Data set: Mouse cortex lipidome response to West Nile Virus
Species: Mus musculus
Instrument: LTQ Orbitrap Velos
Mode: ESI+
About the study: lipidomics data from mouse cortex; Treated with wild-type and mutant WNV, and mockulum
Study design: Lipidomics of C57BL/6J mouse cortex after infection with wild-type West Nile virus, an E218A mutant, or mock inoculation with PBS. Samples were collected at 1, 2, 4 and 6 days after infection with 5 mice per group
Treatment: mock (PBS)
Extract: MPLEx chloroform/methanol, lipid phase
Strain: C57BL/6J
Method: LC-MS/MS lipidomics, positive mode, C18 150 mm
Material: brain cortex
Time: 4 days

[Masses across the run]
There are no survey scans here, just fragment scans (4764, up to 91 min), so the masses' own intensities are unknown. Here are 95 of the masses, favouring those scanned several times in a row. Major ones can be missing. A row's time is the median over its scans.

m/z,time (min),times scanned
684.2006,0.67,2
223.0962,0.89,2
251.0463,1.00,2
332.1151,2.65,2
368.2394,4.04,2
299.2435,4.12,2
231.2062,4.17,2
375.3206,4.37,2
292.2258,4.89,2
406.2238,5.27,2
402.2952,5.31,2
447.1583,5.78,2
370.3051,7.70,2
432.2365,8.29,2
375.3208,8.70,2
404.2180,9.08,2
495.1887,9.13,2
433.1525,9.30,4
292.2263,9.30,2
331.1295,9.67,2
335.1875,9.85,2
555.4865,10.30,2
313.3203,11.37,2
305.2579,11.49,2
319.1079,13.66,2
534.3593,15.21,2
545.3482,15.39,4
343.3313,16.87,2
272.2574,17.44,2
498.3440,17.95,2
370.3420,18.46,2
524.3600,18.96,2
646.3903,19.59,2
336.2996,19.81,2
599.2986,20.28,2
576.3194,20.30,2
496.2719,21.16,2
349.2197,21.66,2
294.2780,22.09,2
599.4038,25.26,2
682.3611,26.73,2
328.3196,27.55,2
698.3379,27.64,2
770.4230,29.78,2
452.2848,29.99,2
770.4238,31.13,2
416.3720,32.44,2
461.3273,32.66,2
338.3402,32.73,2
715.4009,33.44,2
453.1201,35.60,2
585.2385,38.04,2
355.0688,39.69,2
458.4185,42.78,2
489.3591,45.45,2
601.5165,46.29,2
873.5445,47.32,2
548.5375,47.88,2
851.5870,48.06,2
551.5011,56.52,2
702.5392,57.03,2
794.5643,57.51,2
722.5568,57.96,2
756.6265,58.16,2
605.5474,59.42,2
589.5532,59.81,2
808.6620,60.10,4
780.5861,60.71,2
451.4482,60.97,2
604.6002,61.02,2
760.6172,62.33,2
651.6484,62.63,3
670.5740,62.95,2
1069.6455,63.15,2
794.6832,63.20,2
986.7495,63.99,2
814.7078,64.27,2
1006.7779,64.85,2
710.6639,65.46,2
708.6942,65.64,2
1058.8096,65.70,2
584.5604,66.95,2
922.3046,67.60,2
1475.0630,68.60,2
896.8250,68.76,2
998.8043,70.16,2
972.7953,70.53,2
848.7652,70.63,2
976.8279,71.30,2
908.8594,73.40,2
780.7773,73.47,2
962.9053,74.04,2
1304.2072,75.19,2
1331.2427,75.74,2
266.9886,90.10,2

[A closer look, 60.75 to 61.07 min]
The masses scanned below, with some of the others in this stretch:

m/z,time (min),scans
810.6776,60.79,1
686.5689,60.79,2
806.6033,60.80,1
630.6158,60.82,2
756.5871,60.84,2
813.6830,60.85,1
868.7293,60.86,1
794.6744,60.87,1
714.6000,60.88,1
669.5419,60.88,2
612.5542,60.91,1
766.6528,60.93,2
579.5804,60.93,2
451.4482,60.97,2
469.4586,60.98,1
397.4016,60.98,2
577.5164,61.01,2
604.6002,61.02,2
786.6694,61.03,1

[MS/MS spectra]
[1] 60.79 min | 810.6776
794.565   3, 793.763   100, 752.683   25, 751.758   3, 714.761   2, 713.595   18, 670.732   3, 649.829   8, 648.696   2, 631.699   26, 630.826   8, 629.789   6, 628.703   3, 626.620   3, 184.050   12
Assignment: Best ion formula, uncertain: C48H92NO8+. A better scan would help confirm this. Some main peaks are unassigned, so the spectrum may be mixed.

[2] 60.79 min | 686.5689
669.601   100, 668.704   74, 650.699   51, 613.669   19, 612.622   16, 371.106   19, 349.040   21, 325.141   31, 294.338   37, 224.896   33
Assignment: Best ion formula, uncertain: C43H76NO5+. A better scan would help confirm this.

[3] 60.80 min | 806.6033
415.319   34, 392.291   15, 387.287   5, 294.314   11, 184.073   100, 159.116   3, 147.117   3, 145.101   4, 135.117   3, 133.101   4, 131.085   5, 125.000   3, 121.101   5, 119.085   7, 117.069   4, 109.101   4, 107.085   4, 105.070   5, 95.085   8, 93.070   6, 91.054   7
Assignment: Fragment formulas: 415.319 C27H43O3+, 392.291 C20H43NO4P+, 294.314 C20H40N+, 184.073 C5H15NO4P+, 95.085 C7H11+, 91.054 C7H7+. Best ion formula, uncertain: C47H85NO7P+. Confidence 0.69.

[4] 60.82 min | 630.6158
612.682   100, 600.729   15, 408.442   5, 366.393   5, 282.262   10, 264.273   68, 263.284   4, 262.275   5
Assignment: Best ion formula, uncertain: C42H80NO2+. A better scan would help confirm this. Some main peaks are unassigned, so the spectrum may be mixed.

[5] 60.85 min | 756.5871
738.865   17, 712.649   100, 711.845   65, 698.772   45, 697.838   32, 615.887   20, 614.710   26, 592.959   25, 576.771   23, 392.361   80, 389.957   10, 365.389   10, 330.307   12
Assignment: The ion is C43H83NO7P+. A better scan would help confirm this.

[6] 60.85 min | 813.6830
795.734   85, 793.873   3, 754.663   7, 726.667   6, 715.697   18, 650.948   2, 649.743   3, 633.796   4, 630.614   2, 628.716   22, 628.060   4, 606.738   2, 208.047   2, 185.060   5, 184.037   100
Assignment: Ion C47H94N2O6P+, likely [M+H]+ of C47H93N2O6P; structure open. A better scan would help confirm this. Confidence 0.75.

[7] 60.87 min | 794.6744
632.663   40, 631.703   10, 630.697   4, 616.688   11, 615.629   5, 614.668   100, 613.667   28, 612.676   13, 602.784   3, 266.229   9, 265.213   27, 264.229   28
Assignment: Best ion formula, uncertain: C48H90NO7+. The selected precursor is its M+2 isotope peak.

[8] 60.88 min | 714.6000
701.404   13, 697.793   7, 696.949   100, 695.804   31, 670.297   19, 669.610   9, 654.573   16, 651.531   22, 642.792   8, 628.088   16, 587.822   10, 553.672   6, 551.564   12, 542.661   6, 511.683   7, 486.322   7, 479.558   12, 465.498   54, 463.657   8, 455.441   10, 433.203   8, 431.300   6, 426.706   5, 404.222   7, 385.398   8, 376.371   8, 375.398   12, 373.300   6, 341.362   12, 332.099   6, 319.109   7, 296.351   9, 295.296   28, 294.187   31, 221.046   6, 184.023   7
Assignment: Best ion formula, uncertain: C45H80NO5+. A better scan would help confirm this.

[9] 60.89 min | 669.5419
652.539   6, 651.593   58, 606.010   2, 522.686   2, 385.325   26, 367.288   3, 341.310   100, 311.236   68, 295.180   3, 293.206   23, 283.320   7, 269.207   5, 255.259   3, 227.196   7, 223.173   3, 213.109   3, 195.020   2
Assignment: Best ion formula, uncertain: C43H73O5+. Some main peaks are unassigned, so the spectrum may be mixed.

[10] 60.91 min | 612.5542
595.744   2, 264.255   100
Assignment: Best ion formula, uncertain: C37H74NO5+. A better scan would help confirm this. Some main peaks are unassigned, so the spectrum may be mixed.

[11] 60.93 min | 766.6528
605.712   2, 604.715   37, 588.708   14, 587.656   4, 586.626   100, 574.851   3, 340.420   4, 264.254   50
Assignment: Tentatively the lipid HexCer 40:1;O2 (C46H89NO8, [M+H-H2O]+). Some main peaks are unassigned, so the spectrum may be mixed.

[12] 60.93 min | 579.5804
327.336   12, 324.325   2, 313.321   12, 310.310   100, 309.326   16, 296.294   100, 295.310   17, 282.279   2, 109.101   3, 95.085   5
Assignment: Peaks explained: 327.336 C20H43N2O+, 313.321 C19H41N2O+, 310.310 C20H40NO+, 309.326 C20H41N2+, 296.294 C19H38NO+, 295.310 C19H39N2+. Likely N-[2-(heptadecanoylamino)ethyl]octadecanamide, CCCCCCCCCCCCCCCCCC(=O)NCCNC(=O)CCCCCCCCCCCCCCCC or a close isomer (C37H74N2O2, [M+H]+). Confidence 0.74.

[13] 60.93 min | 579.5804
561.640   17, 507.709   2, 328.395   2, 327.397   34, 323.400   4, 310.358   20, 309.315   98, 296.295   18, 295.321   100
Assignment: The ion is C37H75N2O2+. A better scan would help confirm this.

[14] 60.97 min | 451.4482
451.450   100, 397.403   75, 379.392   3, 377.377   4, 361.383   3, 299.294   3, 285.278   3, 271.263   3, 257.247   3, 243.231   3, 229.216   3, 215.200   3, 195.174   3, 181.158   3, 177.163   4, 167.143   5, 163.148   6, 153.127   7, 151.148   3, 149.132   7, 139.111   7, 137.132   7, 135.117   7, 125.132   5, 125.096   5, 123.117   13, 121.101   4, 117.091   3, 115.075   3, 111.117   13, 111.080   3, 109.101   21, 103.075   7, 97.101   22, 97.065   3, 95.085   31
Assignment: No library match. Candidate ion formulas, none certain: C30H59O2+ 0.83. Under C30H59O2+: peaks explained: 397.403 C26H53O2+, 95.085 C7H11+.

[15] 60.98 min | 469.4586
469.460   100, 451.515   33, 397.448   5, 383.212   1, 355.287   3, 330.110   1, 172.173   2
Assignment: Best ion formula, uncertain: C30H61O3+. A better scan would help confirm this.

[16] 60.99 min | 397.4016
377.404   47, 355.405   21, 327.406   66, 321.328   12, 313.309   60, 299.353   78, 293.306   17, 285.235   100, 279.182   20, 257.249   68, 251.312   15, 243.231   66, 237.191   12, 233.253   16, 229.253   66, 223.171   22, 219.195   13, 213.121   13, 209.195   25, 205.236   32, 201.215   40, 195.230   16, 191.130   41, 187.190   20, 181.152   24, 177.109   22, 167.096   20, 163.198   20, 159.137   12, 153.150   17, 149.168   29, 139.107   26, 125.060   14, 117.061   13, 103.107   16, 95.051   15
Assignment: Best ion formula, uncertain: C26H53O2+. A better scan would help confirm this. Some main peaks are unassigned, so the spectrum may be mixed.

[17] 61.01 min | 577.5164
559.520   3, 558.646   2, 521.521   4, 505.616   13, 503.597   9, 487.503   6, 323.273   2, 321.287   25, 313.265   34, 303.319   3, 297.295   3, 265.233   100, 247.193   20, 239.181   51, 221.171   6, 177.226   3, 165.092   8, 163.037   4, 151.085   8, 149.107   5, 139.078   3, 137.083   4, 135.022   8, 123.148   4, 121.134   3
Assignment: The ion is C37H69O4+. A better scan would help confirm this.

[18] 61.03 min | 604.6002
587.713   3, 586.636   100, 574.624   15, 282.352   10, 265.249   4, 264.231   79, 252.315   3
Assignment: The ion is C40H78NO2+. A better scan would help confirm this. Some main peaks are unassigned, so the spectrum may be mixed.

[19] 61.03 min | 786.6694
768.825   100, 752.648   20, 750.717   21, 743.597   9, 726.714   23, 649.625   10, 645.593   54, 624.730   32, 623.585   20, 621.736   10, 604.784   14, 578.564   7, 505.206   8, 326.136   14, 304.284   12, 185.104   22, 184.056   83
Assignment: Best ion formula, uncertain: C46H90NO8+. The selected precursor is its M+2 isotope peak.

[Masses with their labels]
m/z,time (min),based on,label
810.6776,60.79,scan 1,tentatively C48H92NO8+ (the spectrum may be mixed)
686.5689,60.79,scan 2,tentatively C43H76NO5+
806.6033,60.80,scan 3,tentatively C47H85NO7P+
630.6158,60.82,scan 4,tentatively C42H80NO2+ (the spectrum may be mixed)
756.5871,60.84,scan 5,probably C43H83NO7P+
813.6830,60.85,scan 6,probably C47H93N2O6P [M+H]+
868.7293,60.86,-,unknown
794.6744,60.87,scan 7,perhaps an isotope peak of C48H90NO7+
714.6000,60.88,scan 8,tentatively C45H80NO5+
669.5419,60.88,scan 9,tentatively C43H73O5+ (the spectrum may be mixed)
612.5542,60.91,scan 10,tentatively C37H74NO5+ (the spectrum may be mixed)
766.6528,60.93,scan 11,"tentatively HexCer 40:1;O2, C46H89NO8 [M+H-H2O]+ (the spectrum may be mixed)"
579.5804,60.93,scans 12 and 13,"likely N-[2-(heptadecanoylamino)ethyl]octadecanamide or an isomer, C37H74N2O2 [M+H]+, usually a lab contaminant"
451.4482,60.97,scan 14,unknown
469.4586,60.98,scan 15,tentatively C30H61O3+
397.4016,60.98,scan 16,tentatively C26H53O2+ (the spectrum may be mixed)
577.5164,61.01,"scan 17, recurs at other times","probably C37H69O4+ (perhaps background, or a peak's tail)"
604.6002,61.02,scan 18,probably C40H78NO2+ (the spectrum may be mixed)
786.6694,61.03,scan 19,perhaps an isotope peak of C46H90NO8+